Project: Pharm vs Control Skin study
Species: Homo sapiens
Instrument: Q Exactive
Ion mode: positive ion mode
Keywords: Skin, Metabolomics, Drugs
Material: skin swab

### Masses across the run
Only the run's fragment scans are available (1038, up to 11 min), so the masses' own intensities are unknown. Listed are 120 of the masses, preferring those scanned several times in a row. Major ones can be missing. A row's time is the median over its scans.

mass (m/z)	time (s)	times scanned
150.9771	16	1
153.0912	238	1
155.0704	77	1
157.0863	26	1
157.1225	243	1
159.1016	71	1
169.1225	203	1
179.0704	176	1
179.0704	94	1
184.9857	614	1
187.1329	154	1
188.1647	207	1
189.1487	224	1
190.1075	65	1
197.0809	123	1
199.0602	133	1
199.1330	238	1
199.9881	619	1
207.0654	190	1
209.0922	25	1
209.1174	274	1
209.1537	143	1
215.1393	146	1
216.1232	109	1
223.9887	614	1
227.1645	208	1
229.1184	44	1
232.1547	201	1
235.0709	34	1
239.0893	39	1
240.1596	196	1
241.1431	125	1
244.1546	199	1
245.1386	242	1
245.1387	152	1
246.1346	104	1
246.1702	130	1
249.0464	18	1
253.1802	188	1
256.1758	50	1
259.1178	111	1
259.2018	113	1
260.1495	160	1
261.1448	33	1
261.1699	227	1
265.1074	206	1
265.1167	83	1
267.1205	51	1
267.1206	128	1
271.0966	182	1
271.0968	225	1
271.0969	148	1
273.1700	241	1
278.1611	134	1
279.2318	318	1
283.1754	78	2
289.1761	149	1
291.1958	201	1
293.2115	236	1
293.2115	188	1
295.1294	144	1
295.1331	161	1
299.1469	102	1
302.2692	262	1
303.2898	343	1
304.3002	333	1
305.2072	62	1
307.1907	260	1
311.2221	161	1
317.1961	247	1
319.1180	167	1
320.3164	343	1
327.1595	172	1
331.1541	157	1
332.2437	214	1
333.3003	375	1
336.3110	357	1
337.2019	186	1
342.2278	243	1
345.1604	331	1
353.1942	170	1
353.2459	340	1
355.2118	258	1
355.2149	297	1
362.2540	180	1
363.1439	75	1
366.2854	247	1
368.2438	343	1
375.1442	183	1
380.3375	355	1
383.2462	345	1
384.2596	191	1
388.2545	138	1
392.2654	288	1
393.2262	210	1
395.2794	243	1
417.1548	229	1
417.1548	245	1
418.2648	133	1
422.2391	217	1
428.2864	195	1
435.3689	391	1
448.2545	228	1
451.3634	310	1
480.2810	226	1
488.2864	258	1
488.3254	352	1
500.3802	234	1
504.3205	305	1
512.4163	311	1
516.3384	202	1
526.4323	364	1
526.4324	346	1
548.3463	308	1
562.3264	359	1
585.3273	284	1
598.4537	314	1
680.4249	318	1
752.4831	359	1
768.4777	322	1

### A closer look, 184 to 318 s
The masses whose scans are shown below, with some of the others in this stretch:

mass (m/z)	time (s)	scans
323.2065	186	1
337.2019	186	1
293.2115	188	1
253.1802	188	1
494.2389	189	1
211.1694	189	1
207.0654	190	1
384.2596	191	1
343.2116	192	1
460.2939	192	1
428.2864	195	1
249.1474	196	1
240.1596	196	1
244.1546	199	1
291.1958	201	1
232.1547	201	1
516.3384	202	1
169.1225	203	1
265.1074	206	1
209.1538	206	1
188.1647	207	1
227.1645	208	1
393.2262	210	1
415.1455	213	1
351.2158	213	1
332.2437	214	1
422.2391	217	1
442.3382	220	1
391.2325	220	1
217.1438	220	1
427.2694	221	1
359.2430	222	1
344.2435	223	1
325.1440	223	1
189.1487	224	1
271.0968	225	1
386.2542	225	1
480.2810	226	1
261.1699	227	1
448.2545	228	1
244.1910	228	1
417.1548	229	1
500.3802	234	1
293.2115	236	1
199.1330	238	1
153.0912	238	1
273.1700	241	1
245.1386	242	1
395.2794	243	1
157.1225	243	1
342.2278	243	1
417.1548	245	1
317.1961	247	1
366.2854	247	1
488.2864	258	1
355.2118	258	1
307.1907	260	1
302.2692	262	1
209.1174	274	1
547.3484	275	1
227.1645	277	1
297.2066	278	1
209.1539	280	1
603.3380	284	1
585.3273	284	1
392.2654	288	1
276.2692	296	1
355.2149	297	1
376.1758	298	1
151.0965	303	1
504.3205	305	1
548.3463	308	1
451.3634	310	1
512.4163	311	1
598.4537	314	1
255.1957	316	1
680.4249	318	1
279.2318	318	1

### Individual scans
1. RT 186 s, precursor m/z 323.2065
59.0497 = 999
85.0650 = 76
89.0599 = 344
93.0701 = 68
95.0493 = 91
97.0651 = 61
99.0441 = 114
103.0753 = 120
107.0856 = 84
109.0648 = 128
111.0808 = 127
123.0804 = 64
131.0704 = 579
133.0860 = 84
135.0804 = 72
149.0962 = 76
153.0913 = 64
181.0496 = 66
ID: Tentative composition C15H31O7+. Estimated probability 0.61.
Peak assignments: 59.0497 C3H7O+; 85.0650 C5H9O+; 89.0599 C4H9O2+; 93.0701 C7H9+; 95.0493 C6H7O+; 97.0651 C6H9O+; 99.0441 C5H7O2+; 103.0753 C5H11O2+; 107.0856 C8H11+; 109.0648 C7H9O+; 111.0808 C7H11O+; 123.0804 C8H11O+; 131.0704 C6H11O3+; 133.0860 C6H13O3+; 135.0804 C9H11O+; 149.0962 C10H13O+; 153.0913 C9H13O2+

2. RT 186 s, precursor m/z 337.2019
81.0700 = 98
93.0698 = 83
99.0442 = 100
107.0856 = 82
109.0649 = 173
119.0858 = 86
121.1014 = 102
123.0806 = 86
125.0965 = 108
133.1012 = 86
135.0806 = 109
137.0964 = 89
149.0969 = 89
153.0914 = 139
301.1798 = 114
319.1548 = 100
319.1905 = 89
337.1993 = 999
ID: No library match. No confident formula. Mass differences fit H2O to 319.1905, 2 H2O to 301.1798. Small ions: 153.0914 C9H13O2+, 137.0964 C9H13O+, 135.0806 C9H11O+, 133.1012 C10H13+, 125.0965 C8H13O+, 123.0806 C8H11O+, 121.1014 C9H13+, 119.0858 C9H11+, 109.0649 C7H9O+, 107.0856 C8H11+, 99.0442 C5H7O2+, 93.0698 C7H9+, 81.0700 C6H9+.

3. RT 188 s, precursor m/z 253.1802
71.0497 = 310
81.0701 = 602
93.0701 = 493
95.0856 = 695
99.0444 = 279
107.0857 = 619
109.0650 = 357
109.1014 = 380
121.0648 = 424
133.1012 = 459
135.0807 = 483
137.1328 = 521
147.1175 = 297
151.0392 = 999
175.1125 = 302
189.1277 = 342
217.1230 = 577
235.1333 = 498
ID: Ion C15H25O3+, likely [M+H]+ of C15H24O3; structure open. Estimated probability 0.88.
Peak assignments: 71.0497 C4H7O+; 81.0701 C6H9+; 93.0701 C7H9+; 95.0856 C7H11+; 99.0444 C5H7O2+; 107.0857 C8H11+; 109.0650 C7H9O+; 109.1014 C8H13+; 121.0648 C8H9O+; 133.1012 C10H13+; 135.0807 C9H11O+; 137.1328 C10H17+; 147.1175 C11H15+; 175.1125 C12H15O+; 189.1277 C13H17O+

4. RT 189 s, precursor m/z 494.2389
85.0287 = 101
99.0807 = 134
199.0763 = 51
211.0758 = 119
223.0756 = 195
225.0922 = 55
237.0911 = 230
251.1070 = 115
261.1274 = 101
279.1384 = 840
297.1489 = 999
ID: Tentatively OCC1OC(OC2CCc3ccc(O)c(c3)-c3cc(ccc3O)CCC(O)C2)C(O)C(O)C1O or a related isomer (C25H32O9, [M+NH4]+). Estimated probability 0.51.
Peak assignments: 85.0287 C4H5O2+; 99.0807 C6H11O+; 199.0763 C13H11O2+; 211.0758 C14H11O2+; 223.0756 C15H11O2+; 225.0922 C15H13O2+; 237.0911 C16H13O2+; 251.1070 C17H15O2+; 261.1274 C19H17O+; 297.1489 C19H21O3+
Possible structures for C25H32O9 [M+NH4]+ (probability): 0.26 OCC1OC(OC2CCc3ccc(O)c(c3)-c3cc(ccc3O)CCC(O)C2)C(O)C(O)C1O; 0.74 none of these

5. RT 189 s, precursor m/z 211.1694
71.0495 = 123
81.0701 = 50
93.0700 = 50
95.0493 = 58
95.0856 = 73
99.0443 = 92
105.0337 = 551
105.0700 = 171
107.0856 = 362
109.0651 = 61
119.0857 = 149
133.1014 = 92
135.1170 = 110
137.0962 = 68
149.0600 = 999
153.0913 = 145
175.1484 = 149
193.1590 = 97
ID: Ion C13H23O2+, likely [M+H]+ of C13H22O2; structure open.

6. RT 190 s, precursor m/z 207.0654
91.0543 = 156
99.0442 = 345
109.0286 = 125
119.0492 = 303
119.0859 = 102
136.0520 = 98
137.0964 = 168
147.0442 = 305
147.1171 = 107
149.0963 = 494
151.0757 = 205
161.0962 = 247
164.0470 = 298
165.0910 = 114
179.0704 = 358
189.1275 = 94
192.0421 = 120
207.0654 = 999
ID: Composition C11H11O4+; not identified further. Estimated probability 1.00.
Peak assignments: 91.0543 C7H7+; 99.0442 C5H7O2+; 109.0286 C6H5O2+ (C5H6O2 lost); 119.0492 C8H7O+ (C3H4O3 lost); 119.0859 C9H11+ (C2O4 lost); 136.0520 C8H8O2+•; 147.0442 C9H7O2+ (C2H4O2 lost); 151.0757 C9H11O2+ (C2O2 lost); 164.0470 C9H8O3+•; 179.0704 C10H11O3+ (CO lost); 192.0421 C10H8O4+•; 207.0654 C11H11O4+ (precursor)

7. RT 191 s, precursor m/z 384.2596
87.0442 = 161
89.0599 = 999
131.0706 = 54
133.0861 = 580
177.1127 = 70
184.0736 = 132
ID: Ion C17H38NO8+, likely [M+NH4]+ of C17H34O8; structure open. Estimated probability 0.90. Class: Organooxygen compounds.
Peak assignments: 87.0442 C4H7O2+; 89.0599 C4H9O2+; 131.0706 C6H11O3+; 133.0861 C6H13O3+; 177.1127 C8H17O4+
Possible structures for C17H34O8 [M+NH4]+ (probability): 0.20 C=C(C)OCCOCCOCCOCCOCCOCCOCCO; 0.15 CC1(C)OCCOCCOCCOCCOCCOCCOCCO1 (in silico); 0.65 none of these

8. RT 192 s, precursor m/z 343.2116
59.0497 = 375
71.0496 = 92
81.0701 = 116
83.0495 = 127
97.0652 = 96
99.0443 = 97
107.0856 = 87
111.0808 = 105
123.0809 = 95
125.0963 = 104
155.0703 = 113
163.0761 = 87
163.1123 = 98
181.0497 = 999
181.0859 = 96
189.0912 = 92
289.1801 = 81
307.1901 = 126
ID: Ion C18H31O6+, likely [M+H]+ of C18H30O6; structure open. Estimated probability 0.78.
Peak assignments: 59.0497 C3H7O+; 71.0496 C4H7O+; 81.0701 C6H9+; 83.0495 C5H7O+; 97.0652 C6H9O+; 99.0443 C5H7O2+; 107.0856 C8H11+; 111.0808 C7H11O+; 123.0809 C8H11O+; 125.0963 C8H13O+; 155.0703 C8H11O3+; 163.0761 C10H11O2+; 163.1123 C11H15O+; 181.0497 C9H9O4+; 181.0859 C10H13O3+; 289.1801 C18H25O3+ (3 H2O lost); 307.1901 C18H27O4+ (2 H2O lost)

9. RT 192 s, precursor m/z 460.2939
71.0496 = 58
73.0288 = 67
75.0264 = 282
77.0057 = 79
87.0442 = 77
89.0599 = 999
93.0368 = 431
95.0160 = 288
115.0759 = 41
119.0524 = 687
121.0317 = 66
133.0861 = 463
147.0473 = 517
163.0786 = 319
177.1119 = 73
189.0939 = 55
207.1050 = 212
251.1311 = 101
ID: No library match. No confident formula. Small ions: 133.0861 C6H13O3+, 89.0599 C4H9O2+, 87.0442 C4H7O2+, 73.0288 C3H5O2+, 71.0496 C4H7O+. Commonly read as 133.0861 (polyethylene glycol unit), 89.0599 (polyethylene glycol unit), though other structures fit.

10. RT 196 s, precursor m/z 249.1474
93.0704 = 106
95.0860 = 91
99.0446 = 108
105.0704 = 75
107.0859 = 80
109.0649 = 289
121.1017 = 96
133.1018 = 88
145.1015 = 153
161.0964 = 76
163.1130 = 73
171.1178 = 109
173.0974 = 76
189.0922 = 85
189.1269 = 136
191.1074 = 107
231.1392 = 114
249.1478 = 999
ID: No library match. No confident formula. Mass differences fit C2H4O2 to 189.1269. Small ions: 145.1015 C11H13+, 133.1018 C10H13+, 121.1017 C9H13+, 109.0649 C7H9O+, 107.0859 C8H11+, 105.0704 C8H9+, 99.0446 C5H7O2+, 95.0860 C7H11+, 93.0704 C7H9+.

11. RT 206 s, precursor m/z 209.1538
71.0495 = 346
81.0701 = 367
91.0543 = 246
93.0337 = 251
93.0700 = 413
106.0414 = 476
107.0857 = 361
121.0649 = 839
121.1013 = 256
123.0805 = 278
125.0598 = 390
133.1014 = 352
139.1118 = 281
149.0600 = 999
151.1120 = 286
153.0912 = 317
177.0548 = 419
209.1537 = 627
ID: Ion C13H21O2+, likely [M+H]+ of C13H20O2; structure open. Estimated probability 0.81.
Peak assignments: 71.0495 C4H7O+; 81.0701 C6H9+; 91.0543 C7H7+; 93.0337 C6H5O+; 93.0700 C7H9+; 106.0414 C7H6O+•; 107.0857 C8H11+; 121.0649 C8H9O+ (C5H12O lost); 121.1013 C9H13+ (C4H8O2 lost); 123.0805 C8H11O+ (C5H10O lost); 125.0598 C7H9O2+ (C6H12 lost); 133.1014 C10H13+ (C3H8O2 lost); 139.1118 C9H15O+ (C4H6O lost); 151.1120 C10H15O+ (C3H6O lost); 153.0912 C9H13O2+ (C4H8 lost); 209.1537 C13H21O2+ (precursor)
Possible structures for C13H20O2 [M+H]+ (probability): 0.10 CC(=O)C=CC12OC1(C)CCCC2(C)C; 0.06 hydroxy-beta-ionone, CC(=O)C=CC1=C(C)CC(O)CC1(C)C; 0.84 none of these

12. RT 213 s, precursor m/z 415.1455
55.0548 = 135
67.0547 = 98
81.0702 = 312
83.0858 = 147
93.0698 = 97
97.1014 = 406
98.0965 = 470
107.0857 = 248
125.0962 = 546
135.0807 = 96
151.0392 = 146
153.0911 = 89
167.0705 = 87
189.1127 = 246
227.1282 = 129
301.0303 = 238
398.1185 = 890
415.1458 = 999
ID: flecainide, O=C(NCC1CCCCN1)c1cc(OCC(F)(F)F)ccc1OCC(F)(F)F or a close isomer (C17H20F6N2O3, [M+H]+). Estimated probability 0.96.
Peak assignments: 55.0548 C4H7+; 67.0547 C5H7+; 81.0702 C6H9+; 83.0858 C6H11+; 93.0698 C7H9+; 97.1014 C7H13+; 98.0965 C6H12N+; 107.0857 C8H11+; 125.0962 C8H13O+; 135.0807 C9H11O+; 151.0392 C8H7O3+; 153.0911 C9H13O2+; 167.0705 C9H11O3+; 301.0303 C11H7F6O3+; 398.1185 C17H18F6NO3+ (NH3 lost); 415.1458 C17H21F6N2O3+ (precursor)
Possible structures for C17H20F6N2O3 [M+H]+ (probability): 0.26 flecainide, O=C(NCC1CCCCN1)c1cc(OCC(F)(F)F)ccc1OCC(F)(F)F; 0.74 none of these

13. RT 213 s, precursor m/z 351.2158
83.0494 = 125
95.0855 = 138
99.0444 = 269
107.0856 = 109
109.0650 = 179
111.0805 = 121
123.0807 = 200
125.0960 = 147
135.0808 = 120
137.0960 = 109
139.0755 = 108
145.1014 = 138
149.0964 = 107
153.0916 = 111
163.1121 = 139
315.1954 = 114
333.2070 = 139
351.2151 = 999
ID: Ion C20H31O5+, likely [M+H]+ of C20H30O5; structure open. Estimated probability 0.71.
Peak assignments: 83.0494 C5H7O+; 95.0855 C7H11+; 99.0444 C5H7O2+; 107.0856 C8H11+; 109.0650 C7H9O+; 111.0805 C7H11O+; 123.0807 C8H11O+; 125.0960 C8H13O+; 135.0808 C9H11O+; 137.0960 C9H13O+; 139.0755 C8H11O2+; 145.1014 C11H13+; 149.0964 C10H13O+; 153.0916 C9H13O2+; 163.1121 C11H15O+; 315.1954 C20H27O3+ (2 H2O lost); 333.2070 C20H29O4+ (H2O lost); 351.2151 C20H31O5+ (precursor)

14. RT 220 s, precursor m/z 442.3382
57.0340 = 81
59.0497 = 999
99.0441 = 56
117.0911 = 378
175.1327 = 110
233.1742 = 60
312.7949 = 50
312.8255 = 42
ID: Likely PPG (7), CC(O)COC(C)COC(C)COC(C)COC(C)COC(C)COC(C)CO (C21H44O8, [M+NH4]+). Estimated probability 0.83. Class: Organooxygen compounds.
Peak assignments: 57.0340 C3H5O+; 59.0497 C3H7O+; 99.0441 C5H7O2+; 117.0911 C6H13O2+; 175.1327 C9H19O3+; 233.1742 C12H25O4+
Possible structures for C21H44O8 [M+NH4]+ (probability): 0.83 PPG (7), CC(O)COC(C)COC(C)COC(C)COC(C)COC(C)COC(C)CO; 0.03 CC(O)COCC(C)OCC(C)OCC(C)OCC(C)OCC(C)OCC(C)O; 0.14 none of these

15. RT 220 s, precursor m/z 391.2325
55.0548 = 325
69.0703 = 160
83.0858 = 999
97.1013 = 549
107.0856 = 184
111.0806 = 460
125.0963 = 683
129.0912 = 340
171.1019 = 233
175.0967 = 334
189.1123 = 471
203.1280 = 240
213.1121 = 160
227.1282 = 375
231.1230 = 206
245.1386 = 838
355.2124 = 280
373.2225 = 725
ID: Tentative composition C19H35O8+.
Peak assignments: 55.0548 C4H7+; 69.0703 C5H9+; 83.0858 C6H11+; 97.1013 C7H13+; 107.0856 C8H11+; 111.0806 C7H11O+; 125.0963 C8H13O+; 129.0912 C7H13O2+; 171.1019 C9H15O3+; 175.0967 C8H15O4+; 189.1123 C9H17O4+; 203.1280 C10H19O4+; 213.1121 C11H17O4+; 227.1282 C12H19O4+; 231.1230 C11H19O5+; 245.1386 C12H21O5+; 355.2124 C19H31O6+ (2 H2O lost); 373.2225 C19H33O7+ (H2O lost)

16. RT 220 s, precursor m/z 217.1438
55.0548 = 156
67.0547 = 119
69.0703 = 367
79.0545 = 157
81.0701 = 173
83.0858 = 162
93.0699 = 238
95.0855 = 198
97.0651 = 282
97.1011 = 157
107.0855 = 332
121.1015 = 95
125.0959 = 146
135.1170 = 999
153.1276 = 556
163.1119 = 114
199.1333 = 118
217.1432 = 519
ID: Likely Undecanedioic acid, O=C(O)CCCCCCCCCC(=O)O (C11H20O4, [M+H]+). Estimated probability 0.87.
Peak assignments: 55.0548 C4H7+; 67.0547 C5H7+; 69.0703 C5H9+; 79.0545 C6H7+; 81.0701 C6H9+; 83.0858 C6H11+; 93.0699 C7H9+; 95.0855 C7H11+; 97.0651 C6H9O+; 97.1011 C7H13+; 107.0855 C8H11+; 121.1015 C9H13+; 125.0959 C8H13O+ (C3H8O3 lost); 135.1170 C10H15+; 153.1276 C10H17O+ (CH2O2 + H2O lost); 163.1119 C11H15O+ (3 H2O lost); 199.1333 C11H19O3+ (H2O lost); 217.1432 C11H21O4+ (precursor)
Possible structures for C11H20O4 [M+H]+ (probability): 0.87 Undecanedioic acid, O=C(O)CCCCCCCCCC(=O)O; 0.13 none of these

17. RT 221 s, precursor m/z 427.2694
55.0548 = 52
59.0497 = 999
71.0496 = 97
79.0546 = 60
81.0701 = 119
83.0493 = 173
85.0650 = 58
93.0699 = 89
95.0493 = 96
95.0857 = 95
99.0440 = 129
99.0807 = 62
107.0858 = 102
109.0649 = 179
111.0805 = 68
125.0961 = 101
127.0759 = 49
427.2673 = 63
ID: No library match. No confident formula. Small ions: 125.0961 C8H13O+, 111.0805 C7H11O+, 109.0649 C7H9O+, 107.0858 C8H11+, 99.0807 C6H11O+, 99.0440 C5H7O2+, 95.0857 C7H11+, 95.0493 C6H7O+, 93.0699 C7H9+, 85.0650 C5H9O+, 83.0493 C5H7O+, 81.0701 C6H9+, 79.0546 C6H7+, 71.0496 C4H7O+, 55.0548 C4H7+.

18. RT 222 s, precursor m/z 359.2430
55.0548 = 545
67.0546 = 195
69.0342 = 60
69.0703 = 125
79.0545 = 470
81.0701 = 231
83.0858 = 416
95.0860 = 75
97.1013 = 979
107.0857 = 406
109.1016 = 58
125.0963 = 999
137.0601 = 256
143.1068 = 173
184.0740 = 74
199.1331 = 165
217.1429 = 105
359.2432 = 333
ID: Tentative composition C19H35O6+. This ion alone may not settle the call. Estimated probability 0.80.
Peak assignments: 55.0548 C4H7+; 67.0546 C5H7+; 69.0342 C4H5O+; 69.0703 C5H9+; 79.0545 C6H7+; 81.0701 C6H9+; 83.0858 C6H11+; 95.0860 C7H11+; 97.1013 C7H13+; 107.0857 C8H11+; 109.1016 C8H13+; 125.0963 C8H13O+; 137.0601 C8H9O2+; 143.1068 C8H15O2+; 199.1331 C11H19O3+; 217.1429 C11H21O4+; 359.2432 C19H35O6+ (precursor)

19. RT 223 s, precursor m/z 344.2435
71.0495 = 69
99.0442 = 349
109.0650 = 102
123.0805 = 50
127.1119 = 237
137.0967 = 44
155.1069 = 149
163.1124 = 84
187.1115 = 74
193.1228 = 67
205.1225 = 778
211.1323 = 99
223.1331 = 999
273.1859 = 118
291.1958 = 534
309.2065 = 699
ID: Ion C18H34NO5+, likely [M+NH4]+ of C18H30O5; structure open. Estimated probability 0.91.
Peak assignments: 71.0495 C4H7O+; 99.0442 C5H7O2+; 109.0650 C7H9O+; 123.0805 C8H11O+; 127.1119 C8H15O+; 137.0967 C9H13O+; 155.1069 C9H15O2+; 163.1124 C11H15O+; 187.1115 C13H15O+; 211.1323 C12H19O3+; 273.1859 C18H25O2+; 291.1958 C18H27O3+ (2 H2O + NH3 lost); 309.2065 C18H29O4+ (H2O + NH3 lost)

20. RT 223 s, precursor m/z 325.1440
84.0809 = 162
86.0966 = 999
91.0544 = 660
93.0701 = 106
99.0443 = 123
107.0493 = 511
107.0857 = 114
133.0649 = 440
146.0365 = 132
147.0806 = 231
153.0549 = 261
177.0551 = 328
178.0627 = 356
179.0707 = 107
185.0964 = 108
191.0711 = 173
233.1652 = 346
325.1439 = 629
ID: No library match. No confident formula. Small ions: 153.0549 C8H9O3+, 107.0857 C8H11+, 107.0493 C7H7O+, 99.0443 C5H7O2+, 93.0701 C7H9+, 91.0544 C7H7+, 86.0966 C5H12N+, 84.0809 C5H10N+. Commonly read as 91.0544 (benzyl or tropylium), 86.0966 (leucine or isoleucine immonium), 84.0809 (lysine or pipecolate immonium), though other structures fit.

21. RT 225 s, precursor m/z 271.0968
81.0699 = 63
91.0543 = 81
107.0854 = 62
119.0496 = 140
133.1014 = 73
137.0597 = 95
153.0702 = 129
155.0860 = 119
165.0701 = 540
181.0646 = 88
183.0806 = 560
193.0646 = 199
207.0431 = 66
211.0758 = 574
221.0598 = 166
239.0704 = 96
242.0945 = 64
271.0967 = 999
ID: Tentatively COc1cc(C=Cc2ccc(O)c(C=O)c2)ccc1O or a related isomer (C16H14O4, [M+H]+). Estimated probability 0.50. Class: Stilbenes.
Peak assignments: 81.0699 C6H9+; 91.0543 C7H7+; 107.0854 C8H11+; 119.0496 C8H7O+; 137.0597 C8H9O2+; 153.0702 C12H9+; 155.0860 C12H11+; 165.0701 C13H9+; 181.0646 C13H9O+ (C3H6O3 lost); 183.0806 C13H11O+ (C3H4O3 lost); 193.0646 C14H9O+ (C2H6O3 lost); 211.0758 C14H11O2+ (C2H4O2 lost); 221.0598 C15H9O2+; 239.0704 C15H11O3+ (CH4O lost); 242.0945 C15H14O3+•; 271.0967 C16H15O4+ (precursor)
Possible structures for C16H14O4 [M+H]+ (probability): 0.12 COc1cc(C=Cc2ccc(O)c(C=O)c2)ccc1O; 0.05 COc1cc(C=Cc2ccc(O)cc2)cc(C=O)c1O (in silico); 0.83 none of these

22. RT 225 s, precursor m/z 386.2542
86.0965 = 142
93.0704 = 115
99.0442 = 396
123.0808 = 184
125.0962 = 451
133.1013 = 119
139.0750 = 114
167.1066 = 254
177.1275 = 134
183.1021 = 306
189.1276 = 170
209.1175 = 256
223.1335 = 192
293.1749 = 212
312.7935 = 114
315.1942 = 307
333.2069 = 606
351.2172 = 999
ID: Tentative composition C20H36NO6+. Estimated probability 0.85.
Peak assignments: 93.0704 C7H9+; 99.0442 C5H7O2+; 123.0808 C8H11O+; 125.0962 C8H13O+; 133.1013 C10H13+; 139.0750 C8H11O2+; 167.1066 C10H15O2+; 177.1275 C12H17O+; 183.1021 C10H15O3+; 189.1276 C13H17O+; 209.1175 C12H17O3+; 223.1335 C13H19O3+; 293.1749 C17H25O4+; 333.2069 C20H29O4+ (2 H2O + NH3 lost); 351.2172 C20H31O5+ (H2O + NH3 lost)

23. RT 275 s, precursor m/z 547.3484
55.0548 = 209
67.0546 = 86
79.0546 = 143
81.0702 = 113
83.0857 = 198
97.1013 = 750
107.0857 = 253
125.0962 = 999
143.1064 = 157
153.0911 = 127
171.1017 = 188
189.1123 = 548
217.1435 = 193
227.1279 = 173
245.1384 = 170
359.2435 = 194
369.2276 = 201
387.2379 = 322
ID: Ion C28H51O10+, likely [M+H]+ of C28H50O10; structure open. Estimated probability 0.83.
Peak assignments: 55.0548 C4H7+; 67.0546 C5H7+; 79.0546 C6H7+; 81.0702 C6H9+; 83.0857 C6H11+; 97.1013 C7H13+; 107.0857 C8H11+; 125.0962 C8H13O+; 143.1064 C8H15O2+; 153.0911 C9H13O2+; 171.1017 C9H15O3+; 189.1123 C9H17O4+; 217.1435 C11H21O4+; 227.1279 C12H19O4+; 245.1384 C12H21O5+; 359.2435 C19H35O6+; 369.2276 C20H33O6+; 387.2379 C20H35O7+

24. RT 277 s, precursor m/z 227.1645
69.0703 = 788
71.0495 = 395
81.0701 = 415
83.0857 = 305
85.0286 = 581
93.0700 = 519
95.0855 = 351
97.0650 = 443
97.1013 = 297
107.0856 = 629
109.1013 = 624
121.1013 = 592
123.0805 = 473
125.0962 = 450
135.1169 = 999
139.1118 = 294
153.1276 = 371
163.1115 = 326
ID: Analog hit: 5-Dodecanolide | CCCCCCCC1CCCC(=O)O1 | [M+H]+ | delta +27.9949 | +CO. So [M+H]+ of C13H22O3. The link is tentative.
Peak assignments: 69.0703 C5H9+; 81.0701 C6H9+; 83.0857 C6H11+; 93.0700 C7H9+; 95.0855 C7H11+; 97.0650 C6H9O+; 97.1013 C7H13+; 107.0856 C8H11+; 109.1013 C8H13+; 121.1013 C9H13+; 123.0805 C8H11O+; 125.0962 C8H13O+; 135.1169 C10H15+ (C3H8O3 lost); 139.1118 C9H15O+ (C4H8O2 lost); 153.1276 C10H17O+ (C3H6O2 lost); 163.1115 C11H15O+

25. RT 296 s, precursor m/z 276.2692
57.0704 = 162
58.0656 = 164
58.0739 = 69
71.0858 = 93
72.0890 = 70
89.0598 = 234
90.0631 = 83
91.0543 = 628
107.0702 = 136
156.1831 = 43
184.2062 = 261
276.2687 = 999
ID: Composition C19H34N+; not identified further. Estimated probability 0.99. Class: Benzene and substituted derivatives.
Peak assignments: 57.0704 C4H9+; 58.0656 C3H8N+; 71.0858 C5H11+; 91.0543 C7H7+; 184.2062 C12H26N+ (C7H8 lost); 276.2687 C19H34N+ (precursor)

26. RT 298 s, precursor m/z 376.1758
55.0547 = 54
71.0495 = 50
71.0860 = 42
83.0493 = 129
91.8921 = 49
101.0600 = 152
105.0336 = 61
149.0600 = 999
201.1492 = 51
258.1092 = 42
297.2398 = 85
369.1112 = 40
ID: Composition C20H26NO6+; not identified further. Estimated probability 0.99. Class: Benzene and substituted derivatives.
Peak assignments: 55.0547 C4H7+; 71.0495 C4H7O+; 71.0860 C5H11+; 83.0493 C5H7O+; 101.0600 C5H9O2+; 105.0336 C7H5O+; 149.0600 C9H9O2+; 201.1492 C11H21O3+

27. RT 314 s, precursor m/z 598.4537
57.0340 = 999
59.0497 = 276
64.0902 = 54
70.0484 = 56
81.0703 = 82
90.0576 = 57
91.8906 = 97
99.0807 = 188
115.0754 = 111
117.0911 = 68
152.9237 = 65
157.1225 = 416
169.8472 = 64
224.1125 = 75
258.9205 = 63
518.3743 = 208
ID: Ion C30H64NO10+, likely [M+NH4]+ of C30H60O10; structure open. Estimated probability 0.92. Class: Organooxygen compounds.
Peak assignments: 57.0340 C3H5O+; 59.0497 C3H7O+; 81.0703 C6H9+; 99.0807 C6H11O+; 115.0754 C6H11O2+; 117.0911 C6H13O2+; 157.1225 C9H17O2+; 224.1125 C8H18NO6+
Possible structures for C30H60O10 [M+NH4]+ (probability): 0.18 C=CCOCC(C)OCC(C)OCC(C)OCC(C)OCC(C)OCC(C)OCC(C)OCC(C)OCC(C)O (in silico); 0.05 C=CCOC(C)COC(C)COC(C)COC(C)COC(C)COC(C)COC(C)COC(C)COC(C)CO (in silico); 0.77 none of these

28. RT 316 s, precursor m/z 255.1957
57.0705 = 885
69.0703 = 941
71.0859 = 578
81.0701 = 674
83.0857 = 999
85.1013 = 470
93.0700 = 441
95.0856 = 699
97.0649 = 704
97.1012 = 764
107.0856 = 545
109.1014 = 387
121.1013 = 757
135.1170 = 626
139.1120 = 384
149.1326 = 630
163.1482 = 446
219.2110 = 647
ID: Composition C15H27O3+; not identified further. Estimated probability 0.99.
Peak assignments: 57.0705 C4H9+; 69.0703 C5H9+; 71.0859 C5H11+; 81.0701 C6H9+; 83.0857 C6H11+; 85.1013 C6H13+; 93.0700 C7H9+; 95.0856 C7H11+; 97.0649 C6H9O+; 97.1012 C7H13+; 107.0856 C8H11+; 109.1014 C8H13+; 121.1013 C9H13+; 135.1170 C10H15+; 139.1120 C9H15O+; 149.1326 C11H17+; 163.1482 C12H19+ (C3H8O3 lost)

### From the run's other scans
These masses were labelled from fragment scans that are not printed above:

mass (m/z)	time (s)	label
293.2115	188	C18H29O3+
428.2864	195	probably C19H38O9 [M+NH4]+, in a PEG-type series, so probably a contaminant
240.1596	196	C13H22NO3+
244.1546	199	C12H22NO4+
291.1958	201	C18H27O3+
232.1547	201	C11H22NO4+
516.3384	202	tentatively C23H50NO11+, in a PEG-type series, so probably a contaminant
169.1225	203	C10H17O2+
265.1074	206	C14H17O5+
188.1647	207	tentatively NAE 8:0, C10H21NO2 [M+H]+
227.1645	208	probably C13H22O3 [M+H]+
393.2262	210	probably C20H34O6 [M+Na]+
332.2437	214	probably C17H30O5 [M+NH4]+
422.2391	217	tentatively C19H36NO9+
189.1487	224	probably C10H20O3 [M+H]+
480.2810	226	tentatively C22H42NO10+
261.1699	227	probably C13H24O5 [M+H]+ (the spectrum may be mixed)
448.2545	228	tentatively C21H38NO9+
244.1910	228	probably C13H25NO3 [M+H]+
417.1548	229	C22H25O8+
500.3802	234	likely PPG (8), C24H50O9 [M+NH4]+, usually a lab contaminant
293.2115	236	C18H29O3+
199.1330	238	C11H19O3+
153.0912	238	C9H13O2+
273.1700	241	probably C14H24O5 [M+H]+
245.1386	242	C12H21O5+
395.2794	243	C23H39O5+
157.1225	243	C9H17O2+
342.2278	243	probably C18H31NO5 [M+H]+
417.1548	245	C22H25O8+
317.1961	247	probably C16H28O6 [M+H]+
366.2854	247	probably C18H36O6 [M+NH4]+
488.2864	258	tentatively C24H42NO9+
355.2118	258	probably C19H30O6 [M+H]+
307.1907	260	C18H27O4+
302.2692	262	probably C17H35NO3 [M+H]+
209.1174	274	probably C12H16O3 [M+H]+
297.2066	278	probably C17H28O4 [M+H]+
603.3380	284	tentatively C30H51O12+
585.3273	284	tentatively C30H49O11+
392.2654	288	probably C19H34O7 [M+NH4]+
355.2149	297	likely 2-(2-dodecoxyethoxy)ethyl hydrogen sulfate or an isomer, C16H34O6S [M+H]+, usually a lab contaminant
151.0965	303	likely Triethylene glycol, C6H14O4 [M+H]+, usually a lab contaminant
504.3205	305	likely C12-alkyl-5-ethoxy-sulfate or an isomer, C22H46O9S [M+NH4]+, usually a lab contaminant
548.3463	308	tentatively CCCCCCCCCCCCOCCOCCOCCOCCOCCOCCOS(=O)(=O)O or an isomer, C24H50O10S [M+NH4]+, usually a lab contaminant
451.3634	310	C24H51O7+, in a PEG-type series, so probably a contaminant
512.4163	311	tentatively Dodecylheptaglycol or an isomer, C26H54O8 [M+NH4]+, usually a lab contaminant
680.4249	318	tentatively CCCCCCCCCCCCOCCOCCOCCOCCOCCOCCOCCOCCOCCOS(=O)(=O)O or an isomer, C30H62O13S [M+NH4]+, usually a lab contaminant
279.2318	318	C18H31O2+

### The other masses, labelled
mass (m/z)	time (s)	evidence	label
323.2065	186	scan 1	tentatively C15H31O7+
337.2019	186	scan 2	unknown
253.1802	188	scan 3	probably C15H24O3 [M+H]+
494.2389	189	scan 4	tentatively OCC1OC(OC2CCc3ccc(O)c(c3)-c3cc(ccc3O)CCC(O)C2)C(O)C(O)C1O or an isomer, C25H32O9 [M+NH4]+
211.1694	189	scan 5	probably C13H22O2 [M+H]+
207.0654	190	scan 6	C11H11O4+
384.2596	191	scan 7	probably C17H34O8 [M+NH4]+, in a PEG-type series, so probably a contaminant
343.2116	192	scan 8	probably C18H30O6 [M+H]+
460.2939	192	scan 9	unknown
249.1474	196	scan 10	unknown
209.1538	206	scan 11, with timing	probably [M+H-H2O]+ of the molecule that gives 227.1645 (C13H22O3)
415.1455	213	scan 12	flecainide or an isomer, C17H20F6N2O3 [M+H]+
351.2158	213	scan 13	probably C20H30O5 [M+H]+
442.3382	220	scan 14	likely PPG (7), C21H44O8 [M+NH4]+, usually a lab contaminant
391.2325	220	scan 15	tentatively C19H35O8+
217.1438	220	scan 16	likely Undecanedioic acid, C11H20O4 [M+H]+
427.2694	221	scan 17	unknown
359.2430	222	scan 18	tentatively C19H35O6+
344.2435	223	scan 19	probably C18H30O5 [M+NH4]+
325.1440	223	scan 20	unknown
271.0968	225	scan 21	tentatively COc1cc(C=Cc2ccc(O)c(C=O)c2)ccc1O or an isomer, C16H14O4 [M+H]+
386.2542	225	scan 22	tentatively C20H36NO6+
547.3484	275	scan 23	probably C28H50O10 [M+H]+
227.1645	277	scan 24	probably C13H22O3 [M+H]+
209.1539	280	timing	probably [M+H-H2O]+ of the molecule that gives 227.1645 (C13H22O3)
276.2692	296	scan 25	C19H34N+
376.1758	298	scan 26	C20H26NO6+
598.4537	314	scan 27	probably C30H60O10 [M+NH4]+
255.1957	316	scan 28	C15H27O3+

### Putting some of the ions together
- At 208 s, 2 masses probably come from one molecule, C13H22O3: 227.1645 [M+H]+ and 209.1538 [M+H-H2O]+.
- At 277 s, 2 masses probably come from one molecule, C13H22O3: 227.1645 [M+H]+ and 209.1539 [M+H-H2O]+.